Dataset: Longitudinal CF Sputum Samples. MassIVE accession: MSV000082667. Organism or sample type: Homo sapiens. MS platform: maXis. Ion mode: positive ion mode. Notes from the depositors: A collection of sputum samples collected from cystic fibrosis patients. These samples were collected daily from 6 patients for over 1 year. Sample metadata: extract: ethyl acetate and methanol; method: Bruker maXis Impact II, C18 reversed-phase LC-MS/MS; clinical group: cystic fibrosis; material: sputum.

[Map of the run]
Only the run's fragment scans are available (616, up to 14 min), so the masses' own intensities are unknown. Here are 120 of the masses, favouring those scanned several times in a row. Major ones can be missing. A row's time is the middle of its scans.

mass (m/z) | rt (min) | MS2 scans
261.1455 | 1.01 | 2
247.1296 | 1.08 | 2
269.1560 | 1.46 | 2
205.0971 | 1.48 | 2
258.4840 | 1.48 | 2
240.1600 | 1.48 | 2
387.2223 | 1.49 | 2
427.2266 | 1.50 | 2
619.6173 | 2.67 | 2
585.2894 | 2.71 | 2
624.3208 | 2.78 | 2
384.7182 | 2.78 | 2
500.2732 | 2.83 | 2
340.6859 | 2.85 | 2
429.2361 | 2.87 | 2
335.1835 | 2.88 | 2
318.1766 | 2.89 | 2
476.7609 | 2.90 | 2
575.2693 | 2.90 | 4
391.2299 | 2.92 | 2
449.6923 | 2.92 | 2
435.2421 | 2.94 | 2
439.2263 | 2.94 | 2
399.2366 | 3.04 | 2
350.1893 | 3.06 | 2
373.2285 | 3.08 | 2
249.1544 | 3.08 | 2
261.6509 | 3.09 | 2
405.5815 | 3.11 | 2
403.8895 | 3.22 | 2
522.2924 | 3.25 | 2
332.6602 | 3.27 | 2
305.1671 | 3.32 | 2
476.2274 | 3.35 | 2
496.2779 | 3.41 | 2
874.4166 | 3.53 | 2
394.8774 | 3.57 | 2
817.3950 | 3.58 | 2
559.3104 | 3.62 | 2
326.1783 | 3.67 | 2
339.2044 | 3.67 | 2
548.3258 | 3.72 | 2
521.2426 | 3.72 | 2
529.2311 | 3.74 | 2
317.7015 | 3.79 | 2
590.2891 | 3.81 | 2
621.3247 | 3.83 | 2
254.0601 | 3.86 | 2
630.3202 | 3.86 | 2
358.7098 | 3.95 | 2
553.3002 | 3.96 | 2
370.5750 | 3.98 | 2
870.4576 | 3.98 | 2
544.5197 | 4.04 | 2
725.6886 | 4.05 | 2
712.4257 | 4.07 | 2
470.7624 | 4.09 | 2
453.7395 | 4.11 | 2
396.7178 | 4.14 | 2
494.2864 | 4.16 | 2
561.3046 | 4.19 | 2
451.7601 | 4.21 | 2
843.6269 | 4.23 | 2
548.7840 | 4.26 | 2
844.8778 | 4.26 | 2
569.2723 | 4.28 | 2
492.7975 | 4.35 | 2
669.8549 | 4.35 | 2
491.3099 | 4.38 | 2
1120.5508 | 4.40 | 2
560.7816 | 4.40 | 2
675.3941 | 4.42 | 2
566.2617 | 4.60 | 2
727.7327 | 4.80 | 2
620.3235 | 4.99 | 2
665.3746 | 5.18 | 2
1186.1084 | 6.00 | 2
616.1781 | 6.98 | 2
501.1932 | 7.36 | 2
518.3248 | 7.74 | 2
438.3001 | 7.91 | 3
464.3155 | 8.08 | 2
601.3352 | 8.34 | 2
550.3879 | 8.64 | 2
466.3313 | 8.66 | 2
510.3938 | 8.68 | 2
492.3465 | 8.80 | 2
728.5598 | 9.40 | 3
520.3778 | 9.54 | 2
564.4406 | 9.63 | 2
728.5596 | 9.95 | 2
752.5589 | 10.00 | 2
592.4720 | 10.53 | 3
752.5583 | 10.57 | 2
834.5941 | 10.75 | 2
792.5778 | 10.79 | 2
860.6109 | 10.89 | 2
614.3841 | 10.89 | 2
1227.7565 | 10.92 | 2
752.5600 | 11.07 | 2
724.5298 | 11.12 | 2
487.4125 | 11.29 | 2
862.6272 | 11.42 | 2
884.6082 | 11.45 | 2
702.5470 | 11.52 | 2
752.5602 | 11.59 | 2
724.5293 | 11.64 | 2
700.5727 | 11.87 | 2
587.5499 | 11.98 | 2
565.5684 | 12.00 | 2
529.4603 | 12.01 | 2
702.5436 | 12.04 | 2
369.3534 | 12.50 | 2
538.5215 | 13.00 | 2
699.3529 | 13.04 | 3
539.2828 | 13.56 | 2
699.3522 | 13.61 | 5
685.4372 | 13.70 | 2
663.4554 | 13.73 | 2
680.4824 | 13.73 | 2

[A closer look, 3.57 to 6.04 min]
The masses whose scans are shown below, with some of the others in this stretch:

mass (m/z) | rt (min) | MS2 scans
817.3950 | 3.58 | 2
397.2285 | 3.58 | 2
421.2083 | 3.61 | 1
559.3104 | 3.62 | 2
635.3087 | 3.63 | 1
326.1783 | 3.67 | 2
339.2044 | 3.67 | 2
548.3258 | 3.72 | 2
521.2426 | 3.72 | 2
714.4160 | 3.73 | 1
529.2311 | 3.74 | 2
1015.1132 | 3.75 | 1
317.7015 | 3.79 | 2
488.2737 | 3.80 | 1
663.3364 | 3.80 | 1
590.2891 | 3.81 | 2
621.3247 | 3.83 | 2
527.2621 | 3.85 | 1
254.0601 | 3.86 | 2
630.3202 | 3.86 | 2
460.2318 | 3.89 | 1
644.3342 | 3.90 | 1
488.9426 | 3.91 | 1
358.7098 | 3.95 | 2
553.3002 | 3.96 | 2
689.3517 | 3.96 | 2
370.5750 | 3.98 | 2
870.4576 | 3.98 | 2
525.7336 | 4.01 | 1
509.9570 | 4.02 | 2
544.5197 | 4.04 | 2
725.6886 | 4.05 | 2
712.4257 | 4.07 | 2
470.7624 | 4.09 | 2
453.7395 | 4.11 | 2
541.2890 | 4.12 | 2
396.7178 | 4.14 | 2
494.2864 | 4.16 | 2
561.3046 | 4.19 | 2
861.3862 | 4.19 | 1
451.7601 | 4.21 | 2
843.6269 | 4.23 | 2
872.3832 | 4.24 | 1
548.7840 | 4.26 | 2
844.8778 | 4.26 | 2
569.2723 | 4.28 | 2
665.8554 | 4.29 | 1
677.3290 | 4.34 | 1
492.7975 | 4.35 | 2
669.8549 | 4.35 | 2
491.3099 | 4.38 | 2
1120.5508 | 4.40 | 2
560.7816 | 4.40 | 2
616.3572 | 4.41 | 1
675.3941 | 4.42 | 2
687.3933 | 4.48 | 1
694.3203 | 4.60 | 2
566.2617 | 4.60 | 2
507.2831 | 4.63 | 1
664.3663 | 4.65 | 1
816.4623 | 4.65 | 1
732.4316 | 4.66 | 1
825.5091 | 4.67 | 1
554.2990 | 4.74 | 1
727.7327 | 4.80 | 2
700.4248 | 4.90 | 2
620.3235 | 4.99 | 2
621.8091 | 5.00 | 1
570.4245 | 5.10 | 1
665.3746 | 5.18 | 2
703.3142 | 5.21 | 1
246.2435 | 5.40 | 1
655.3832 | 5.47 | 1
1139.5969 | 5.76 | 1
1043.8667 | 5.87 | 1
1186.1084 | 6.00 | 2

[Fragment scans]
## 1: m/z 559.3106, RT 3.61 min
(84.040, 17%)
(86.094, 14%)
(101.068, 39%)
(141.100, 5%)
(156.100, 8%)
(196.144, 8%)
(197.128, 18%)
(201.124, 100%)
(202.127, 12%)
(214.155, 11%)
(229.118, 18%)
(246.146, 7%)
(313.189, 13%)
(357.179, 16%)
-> C24H43N6O9+; most likely C24H42N6O9 as [M+H]+. No structure assigned.
Ranked candidates for C24H42N6O9 [M+H]+: CC(C)CC(NC(=O)C(N)CC(=O)O)C(=O)NC(CCC(N)=O)C(=O)NC(CC(C)C)C(=O)NC(C)C(=O)O (in silico) 10% | other 90%
Assigned peaks: 196.144 C10H18N3O+ | 197.128 C10H17N2O2+ | 201.124 C9H17N2O3+ | 214.155 C10H20N3O2+ | 313.189 C16H27NO5+• | 357.179 C17H27NO7+•

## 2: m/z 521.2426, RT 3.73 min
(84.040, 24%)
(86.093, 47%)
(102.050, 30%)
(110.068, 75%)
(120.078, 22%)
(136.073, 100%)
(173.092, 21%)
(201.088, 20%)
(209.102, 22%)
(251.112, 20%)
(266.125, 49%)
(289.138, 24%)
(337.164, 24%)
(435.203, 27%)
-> Small ions: 173.092 C7H13N2O3+.

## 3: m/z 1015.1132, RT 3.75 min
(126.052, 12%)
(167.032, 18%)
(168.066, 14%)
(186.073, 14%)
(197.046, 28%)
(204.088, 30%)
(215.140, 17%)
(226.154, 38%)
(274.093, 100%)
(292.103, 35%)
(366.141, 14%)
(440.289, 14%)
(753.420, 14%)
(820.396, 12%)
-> Small ions: 168.066 C8H10NO3+.

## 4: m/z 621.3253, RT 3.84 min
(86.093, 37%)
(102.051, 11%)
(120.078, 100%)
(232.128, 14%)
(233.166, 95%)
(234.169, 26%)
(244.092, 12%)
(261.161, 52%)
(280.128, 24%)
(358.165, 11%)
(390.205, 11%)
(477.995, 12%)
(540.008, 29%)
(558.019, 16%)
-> C29H45N6O9+; most likely C29H44N6O9 as [M+H]+. No structure assigned.
Ranked candidates for C29H44N6O9 [M+H]+: CC(C)CC(NC(=O)C(N)Cc1ccccc1)C(=O)NC(CCC(=O)O)C(=O)NC(CC(N)=O)C(=O)NC(C(=O)O)C(C)C (in silico) 8% | CCC(C)C(NC(=O)C(N)Cc1ccccc1)C(=O)NC(CCC(=O)O)C(=O)NC(CC(N)=O)C(=O)NC(C(=O)O)C(C)C (in silico) 4% | other 88%
Assigned peaks: 232.128 C9H18N3O4+ | 233.166 C14H21N2O+ | 244.092 C9H14N3O5+ | 261.161 C15H21N2O2+ | 280.128 C13H18N3O4+ | 358.165 C20H24NO5+

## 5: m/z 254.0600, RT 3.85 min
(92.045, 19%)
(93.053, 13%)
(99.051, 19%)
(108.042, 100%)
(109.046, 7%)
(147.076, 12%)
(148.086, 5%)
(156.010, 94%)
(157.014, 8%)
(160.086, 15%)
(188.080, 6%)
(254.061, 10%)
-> Ion formula C10H12N3O3S+; adduct and structure open. This scan alone may not settle the call.

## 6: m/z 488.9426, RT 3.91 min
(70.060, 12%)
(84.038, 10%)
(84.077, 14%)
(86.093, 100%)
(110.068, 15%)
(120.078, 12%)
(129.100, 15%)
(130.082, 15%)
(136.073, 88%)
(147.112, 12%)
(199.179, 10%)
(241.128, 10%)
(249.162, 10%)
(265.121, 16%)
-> Small ions: 147.112 C6H15N2O2+.

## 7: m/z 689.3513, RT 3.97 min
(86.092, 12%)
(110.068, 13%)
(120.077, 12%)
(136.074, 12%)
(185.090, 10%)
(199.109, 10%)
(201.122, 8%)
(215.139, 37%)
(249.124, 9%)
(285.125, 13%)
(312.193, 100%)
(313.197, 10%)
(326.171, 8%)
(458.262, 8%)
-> C33H49N6O10+; most likely C33H48N6O10 as [M+H]+. No structure assigned. Likely class: Polypeptides. This scan alone may not settle the call.
Ranked candidates for C33H48N6O10 [M+H]+: CC(C)C(NC(=O)C1CCCN1C(=O)C1CCCN1C(=O)C(NC(=O)C(Cc1ccccc1)NC(=O)C(N)CCC(=O)O)C(C)O)C(=O)O (in silico) 17% | other 83%
Assigned peaks: 201.122 C9H17N2O3+ | 215.139 C10H19N2O3+ | 249.124 C13H17N2O3+ | 326.171 C15H24N3O5+

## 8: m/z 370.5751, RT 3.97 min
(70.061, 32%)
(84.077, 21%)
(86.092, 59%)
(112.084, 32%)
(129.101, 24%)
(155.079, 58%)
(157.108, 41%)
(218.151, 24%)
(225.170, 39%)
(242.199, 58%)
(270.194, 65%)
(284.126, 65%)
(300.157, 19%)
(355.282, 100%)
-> Small ions: 157.108 C6H13N4O+.

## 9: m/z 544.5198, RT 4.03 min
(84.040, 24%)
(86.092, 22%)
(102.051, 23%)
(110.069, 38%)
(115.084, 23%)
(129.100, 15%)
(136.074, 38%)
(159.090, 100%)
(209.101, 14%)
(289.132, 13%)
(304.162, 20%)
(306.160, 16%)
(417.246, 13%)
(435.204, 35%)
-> Unknown.

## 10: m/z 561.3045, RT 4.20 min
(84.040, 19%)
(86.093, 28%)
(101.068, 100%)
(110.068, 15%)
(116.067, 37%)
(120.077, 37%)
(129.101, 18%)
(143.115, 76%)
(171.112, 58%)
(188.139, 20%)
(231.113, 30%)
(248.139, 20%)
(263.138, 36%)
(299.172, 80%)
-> C27H41N6O7+; most likely C27H40N6O7 as [M+H]+. No structure assigned. Likely class: Polypeptides.
Ranked candidates for C27H40N6O7 [M+H]+: CC(C)CC(NC(=O)CN)C(=O)NC(CCC(N)=O)C(=O)NC(Cc1ccccc1)C(=O)N1CCCC1C(=O)O (in silico) 15% | CCC(C)C(NC(=O)CN)C(=O)NC(CCC(N)=O)C(=O)NC(Cc1ccccc1)C(=O)N1CCCC1C(=O)O (in silico) 6% | other 79%
Assigned peaks: 171.112 C8H15N2O2+ | 188.139 C8H18N3O2+ | 231.113 C13H15N2O2+ | 248.139 C13H18N3O2+ | 263.138 C14H19N2O3+

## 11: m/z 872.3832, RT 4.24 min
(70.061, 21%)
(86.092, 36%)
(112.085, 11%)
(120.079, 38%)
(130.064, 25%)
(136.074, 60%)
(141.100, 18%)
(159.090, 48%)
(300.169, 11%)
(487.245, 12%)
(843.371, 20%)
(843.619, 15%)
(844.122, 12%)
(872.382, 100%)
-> Unassigned.

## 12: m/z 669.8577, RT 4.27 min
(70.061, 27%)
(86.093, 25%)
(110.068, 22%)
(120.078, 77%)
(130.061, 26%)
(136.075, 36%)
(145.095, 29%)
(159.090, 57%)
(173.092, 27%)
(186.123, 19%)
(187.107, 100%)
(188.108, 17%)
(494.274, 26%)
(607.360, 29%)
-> Not annotated.

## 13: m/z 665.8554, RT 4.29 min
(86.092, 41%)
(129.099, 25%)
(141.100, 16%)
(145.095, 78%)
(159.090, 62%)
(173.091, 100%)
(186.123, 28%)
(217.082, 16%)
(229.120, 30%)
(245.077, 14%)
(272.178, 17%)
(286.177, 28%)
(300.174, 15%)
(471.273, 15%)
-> Small ions: 173.091 C7H13N2O3+.

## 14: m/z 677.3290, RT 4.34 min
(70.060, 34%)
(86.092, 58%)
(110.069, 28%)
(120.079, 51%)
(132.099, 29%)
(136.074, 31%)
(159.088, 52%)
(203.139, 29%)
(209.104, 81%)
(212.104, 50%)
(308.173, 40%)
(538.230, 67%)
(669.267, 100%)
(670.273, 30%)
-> Unknown.

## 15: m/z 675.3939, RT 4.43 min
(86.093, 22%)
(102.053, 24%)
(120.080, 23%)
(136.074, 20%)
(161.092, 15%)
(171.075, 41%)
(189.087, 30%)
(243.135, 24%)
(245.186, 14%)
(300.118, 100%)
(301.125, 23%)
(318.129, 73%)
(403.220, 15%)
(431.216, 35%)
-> Unknown.

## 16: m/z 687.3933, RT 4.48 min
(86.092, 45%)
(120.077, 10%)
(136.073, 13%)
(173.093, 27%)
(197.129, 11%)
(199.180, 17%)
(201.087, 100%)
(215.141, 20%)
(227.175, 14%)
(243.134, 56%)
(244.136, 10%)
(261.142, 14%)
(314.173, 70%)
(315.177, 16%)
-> Ion formula probably C31H55N6O11+.
Assigned peaks: 197.129 C10H17N2O2+ | 199.180 C11H23N2O+ | 215.141 C13H17N3+• | 227.175 C12H23N2O2+

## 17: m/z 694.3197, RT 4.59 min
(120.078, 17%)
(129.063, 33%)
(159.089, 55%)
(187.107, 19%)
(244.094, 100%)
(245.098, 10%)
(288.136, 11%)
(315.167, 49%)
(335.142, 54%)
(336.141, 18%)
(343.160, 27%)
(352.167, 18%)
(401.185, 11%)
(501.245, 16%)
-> C34H44N7O9+; most likely C34H43N7O9 as [M+H]+. No structure assigned.
Assigned peaks: 187.107 C8H15N2O3+ | 335.142 C25H19O+ | 343.160 C14H23N4O6+ | 401.185 C25H25N2O3+

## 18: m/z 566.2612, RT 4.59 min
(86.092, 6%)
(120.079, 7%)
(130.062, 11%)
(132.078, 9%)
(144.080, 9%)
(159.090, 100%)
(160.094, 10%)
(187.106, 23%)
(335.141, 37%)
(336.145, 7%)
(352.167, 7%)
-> C29H36N5O7+; most likely C29H35N5O7 as [M+H]+. No structure assigned. Likely class: Polypeptides.
Ranked candidates for C29H35N5O7 [M+H]+: CC(C)C(NC(=O)C(N)CC(=O)O)C(=O)NC(Cc1c[nH]c2ccccc12)C(=O)NC(Cc1ccccc1)C(=O)O (in silico) 13% | CC(C)C(N)C(=O)NC(CC(=O)O)C(=O)NC(Cc1c[nH]c2ccccc12)C(=O)NC(Cc1ccccc1)C(=O)O (in silico) 5% | other 82%
Assigned peaks: 144.080 C10H10N+ | 159.090 C10H11N2+ | 335.141 C20H19N2O3+

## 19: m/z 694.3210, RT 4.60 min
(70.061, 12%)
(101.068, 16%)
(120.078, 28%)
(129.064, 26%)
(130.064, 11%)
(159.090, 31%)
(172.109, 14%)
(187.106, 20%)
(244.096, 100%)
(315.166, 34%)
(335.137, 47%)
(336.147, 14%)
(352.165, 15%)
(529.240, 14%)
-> C34H44N7O9+; most likely C34H43N7O9 as [M+H]+. No structure assigned.
Assigned peaks: 130.064 C9H8N+ | 244.096 C14H14NO3+ | 352.165 C20H22N3O3+

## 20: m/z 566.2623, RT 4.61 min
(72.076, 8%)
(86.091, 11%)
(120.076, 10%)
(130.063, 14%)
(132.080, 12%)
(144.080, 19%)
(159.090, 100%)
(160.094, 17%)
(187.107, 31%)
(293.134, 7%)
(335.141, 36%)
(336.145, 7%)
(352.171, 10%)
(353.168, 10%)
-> C29H36N5O7+; most likely C29H35N5O7 as [M+H]+. No structure assigned.

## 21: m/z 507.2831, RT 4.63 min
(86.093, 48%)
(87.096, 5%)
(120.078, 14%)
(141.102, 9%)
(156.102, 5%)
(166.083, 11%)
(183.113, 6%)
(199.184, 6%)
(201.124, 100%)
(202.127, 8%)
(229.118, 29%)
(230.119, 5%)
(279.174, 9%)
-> Tentatively CC(C)CC(NC(=O)C(NC(=O)C(N)CCC(=O)O)C(C)C)C(=O)NC(Cc1ccccc1)C(=O)O or a related isomer (C25H38N4O7, [M+H]+). Likely class: Polypeptides.
Assigned peaks: 141.102 C7H13N2O+ | 156.102 C8H14NO2+ | 183.113 C9H15N2O2+ | 201.124 C9H17N2O3+ | 229.118 C10H17N2O4+ | 279.174 C20H23O+

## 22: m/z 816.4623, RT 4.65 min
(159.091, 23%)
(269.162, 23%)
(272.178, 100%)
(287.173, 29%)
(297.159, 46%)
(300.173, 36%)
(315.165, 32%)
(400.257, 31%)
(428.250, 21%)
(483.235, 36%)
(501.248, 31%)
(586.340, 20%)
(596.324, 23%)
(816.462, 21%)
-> Small ions: 159.091 C10H11N2+. Possible markers: 159.091 (tryptophan immonium).

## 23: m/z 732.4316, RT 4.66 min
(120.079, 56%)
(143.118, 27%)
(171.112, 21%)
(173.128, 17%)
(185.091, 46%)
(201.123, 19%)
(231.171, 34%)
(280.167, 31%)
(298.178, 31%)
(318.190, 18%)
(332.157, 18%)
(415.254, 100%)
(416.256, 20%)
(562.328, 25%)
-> C36H58N7O9+; most likely C36H57N7O9 as [M+H]+. No structure assigned.
Assigned peaks: 143.118 C7H15N2O+ | 171.112 C8H15N2O2+ | 173.128 C8H17N2O2+ | 185.091 C8H13N2O3+ | 201.123 C9H17N2O3+ | 231.171 C11H23N2O3+ | 332.157 C12H22N5O6+ | 415.254 C19H35N4O6+ | 562.328 C33H44N3O5+

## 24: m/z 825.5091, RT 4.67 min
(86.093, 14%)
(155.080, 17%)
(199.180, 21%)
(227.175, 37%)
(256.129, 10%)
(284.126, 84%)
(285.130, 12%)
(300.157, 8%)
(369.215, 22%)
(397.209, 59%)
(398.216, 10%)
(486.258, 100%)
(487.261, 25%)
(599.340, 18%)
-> Ion formula probably C39H69N8O11+.
Assigned peaks: 155.080 C5H9N5O+• | 199.180 C11H23N2O+ | 227.175 C12H23N2O2+ | 284.126 C13H14N7O+

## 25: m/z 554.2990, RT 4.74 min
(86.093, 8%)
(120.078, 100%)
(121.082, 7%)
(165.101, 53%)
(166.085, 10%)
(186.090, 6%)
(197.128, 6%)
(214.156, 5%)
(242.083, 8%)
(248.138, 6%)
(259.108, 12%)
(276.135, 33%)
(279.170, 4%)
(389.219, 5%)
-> C29H40N5O6+; most likely C29H39N5O6 as [M+H]+. No structure assigned. Likely class: Polypeptides.
Ranked candidates for C29H39N5O6 [M+H]+: CC(C)CC(NC(=O)C(CCC(N)=O)NC(=O)C(N)Cc1ccccc1)C(=O)NC(Cc1ccccc1)C(=O)O (in silico) 11% | CCC(C)C(NC(=O)C(CCC(N)=O)NC(=O)C(N)Cc1ccccc1)C(=O)NC(Cc1ccccc1)C(=O)O (in silico) 6% | other 83%
Assigned peaks: 165.101 C7H11N5+• | 197.128 C10H17N2O2+ | 248.138 C13H18N3O2+ | 259.108 C14H15N2O3+ | 276.135 C14H18N3O3+ | 279.170 C15H23N2O3+ | 389.219 C20H29N4O4+

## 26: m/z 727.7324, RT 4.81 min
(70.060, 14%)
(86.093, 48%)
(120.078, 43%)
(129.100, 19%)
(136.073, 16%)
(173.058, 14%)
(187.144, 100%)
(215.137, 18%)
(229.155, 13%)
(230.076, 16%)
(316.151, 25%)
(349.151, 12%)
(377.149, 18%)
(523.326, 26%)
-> No annotation.

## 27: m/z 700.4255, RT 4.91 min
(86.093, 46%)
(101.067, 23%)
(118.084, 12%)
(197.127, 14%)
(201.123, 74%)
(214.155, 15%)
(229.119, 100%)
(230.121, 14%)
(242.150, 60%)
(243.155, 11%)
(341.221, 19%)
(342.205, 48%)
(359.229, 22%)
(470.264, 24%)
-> C32H58N7O10+; most likely C32H57N7O10 as [M+H]+. No structure assigned. Likely class: Carboxylic acids and derivatives.
Assigned peaks: 197.127 C10H17N2O2+ | 201.123 C9H17N2O3+ | 214.155 C10H20N3O2+ | 242.150 C11H20N3O3+ | 341.221 C21H29N2O2+ | 359.229 C16H31N4O5+ | 470.264 C23H38N2O8+•

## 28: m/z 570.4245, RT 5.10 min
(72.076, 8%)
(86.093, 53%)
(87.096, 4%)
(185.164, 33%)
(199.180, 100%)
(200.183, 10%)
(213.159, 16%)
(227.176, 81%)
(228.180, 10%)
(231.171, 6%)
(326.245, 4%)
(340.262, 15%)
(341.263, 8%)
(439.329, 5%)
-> C29H56N5O6+; most likely C29H55N5O6 as [M+H]+. No structure assigned.
Assigned peaks: 185.164 C10H21N2O+ | 199.180 C11H23N2O+ | 213.159 C11H21N2O2+ | 227.176 C12H23N2O2+ | 231.171 C11H23N2O3+

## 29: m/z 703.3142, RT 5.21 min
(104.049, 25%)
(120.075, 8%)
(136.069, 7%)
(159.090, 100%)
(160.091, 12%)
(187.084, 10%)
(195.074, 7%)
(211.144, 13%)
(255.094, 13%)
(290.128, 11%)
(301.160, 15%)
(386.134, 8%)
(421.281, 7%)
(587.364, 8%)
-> Ion formula probably C33H47N6O9S+.

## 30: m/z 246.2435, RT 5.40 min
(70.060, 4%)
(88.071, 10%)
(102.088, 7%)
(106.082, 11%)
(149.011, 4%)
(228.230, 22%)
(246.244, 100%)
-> Ion formula C14H32NO2+; adduct and structure open. This scan alone may not settle the call.

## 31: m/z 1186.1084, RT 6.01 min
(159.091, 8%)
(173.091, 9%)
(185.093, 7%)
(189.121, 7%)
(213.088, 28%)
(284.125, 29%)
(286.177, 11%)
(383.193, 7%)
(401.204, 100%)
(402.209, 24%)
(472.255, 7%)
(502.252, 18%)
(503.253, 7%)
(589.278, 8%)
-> Small ions: 173.091 C7H13N2O3+, 159.091 C10H11N2+.

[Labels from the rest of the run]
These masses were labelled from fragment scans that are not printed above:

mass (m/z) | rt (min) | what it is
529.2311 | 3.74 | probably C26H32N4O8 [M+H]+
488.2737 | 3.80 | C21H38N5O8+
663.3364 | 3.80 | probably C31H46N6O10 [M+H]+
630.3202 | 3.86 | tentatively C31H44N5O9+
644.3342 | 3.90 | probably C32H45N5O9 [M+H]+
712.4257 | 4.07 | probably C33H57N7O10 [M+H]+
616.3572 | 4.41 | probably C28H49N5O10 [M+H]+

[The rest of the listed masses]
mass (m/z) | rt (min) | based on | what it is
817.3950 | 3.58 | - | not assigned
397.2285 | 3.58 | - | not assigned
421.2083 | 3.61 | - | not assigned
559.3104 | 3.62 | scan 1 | probably C24H42N6O9 [M+H]+
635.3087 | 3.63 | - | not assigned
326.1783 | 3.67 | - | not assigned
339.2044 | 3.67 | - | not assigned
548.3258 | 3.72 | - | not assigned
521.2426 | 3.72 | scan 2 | not assigned
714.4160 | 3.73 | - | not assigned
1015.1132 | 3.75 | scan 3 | not assigned
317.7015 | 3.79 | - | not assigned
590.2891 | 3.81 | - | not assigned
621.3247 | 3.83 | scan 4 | probably C29H44N6O9 [M+H]+
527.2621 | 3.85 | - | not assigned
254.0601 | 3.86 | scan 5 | probably C10H12N3O3S+
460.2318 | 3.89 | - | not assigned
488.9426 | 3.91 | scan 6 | not assigned
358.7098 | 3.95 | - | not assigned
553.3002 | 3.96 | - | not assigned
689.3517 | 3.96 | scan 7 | probably C33H48N6O10 [M+H]+
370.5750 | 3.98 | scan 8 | not assigned
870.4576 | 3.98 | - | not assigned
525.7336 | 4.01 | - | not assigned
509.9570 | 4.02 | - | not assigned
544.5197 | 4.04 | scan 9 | not assigned
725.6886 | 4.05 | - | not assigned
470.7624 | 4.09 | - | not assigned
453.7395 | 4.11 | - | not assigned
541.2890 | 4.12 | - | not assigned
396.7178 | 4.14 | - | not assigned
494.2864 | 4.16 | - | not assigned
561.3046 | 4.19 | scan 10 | probably C27H40N6O7 [M+H]+
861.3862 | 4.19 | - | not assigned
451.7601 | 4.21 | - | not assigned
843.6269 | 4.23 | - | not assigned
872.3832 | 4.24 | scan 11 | not assigned
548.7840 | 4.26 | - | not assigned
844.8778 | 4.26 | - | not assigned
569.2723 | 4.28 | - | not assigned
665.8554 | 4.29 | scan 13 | not assigned
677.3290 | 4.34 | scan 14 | not assigned
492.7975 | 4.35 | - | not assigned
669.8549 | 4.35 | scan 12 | not assigned
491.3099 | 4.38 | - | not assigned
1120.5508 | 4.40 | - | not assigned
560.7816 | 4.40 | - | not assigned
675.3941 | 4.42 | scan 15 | not assigned
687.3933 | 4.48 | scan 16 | tentatively C31H55N6O11+
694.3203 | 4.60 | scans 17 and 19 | probably C34H43N7O9 [M+H]+
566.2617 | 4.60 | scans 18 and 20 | probably C29H35N5O7 [M+H]+
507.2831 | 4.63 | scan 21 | tentatively CC(C)CC(NC(=O)C(NC(=O)C(N)CCC(=O)O)C(C)C)C(=O)NC(Cc1ccccc1)C(=O)O or an isomer, C25H38N4O7 [M+H]+
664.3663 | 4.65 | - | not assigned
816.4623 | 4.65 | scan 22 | not assigned
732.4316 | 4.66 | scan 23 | probably C36H57N7O9 [M+H]+
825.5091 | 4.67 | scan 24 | tentatively C39H69N8O11+
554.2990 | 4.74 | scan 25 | probably C29H39N5O6 [M+H]+
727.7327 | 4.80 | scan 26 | not assigned
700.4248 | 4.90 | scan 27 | probably C32H57N7O10 [M+H]+
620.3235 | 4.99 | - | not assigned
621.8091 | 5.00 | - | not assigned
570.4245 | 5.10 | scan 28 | probably C29H55N5O6 [M+H]+
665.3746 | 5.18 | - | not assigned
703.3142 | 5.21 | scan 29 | tentatively C33H47N6O9S+
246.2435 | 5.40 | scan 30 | probably C14H32NO2+
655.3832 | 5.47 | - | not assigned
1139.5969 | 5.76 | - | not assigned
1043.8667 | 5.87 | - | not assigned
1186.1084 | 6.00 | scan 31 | not assigned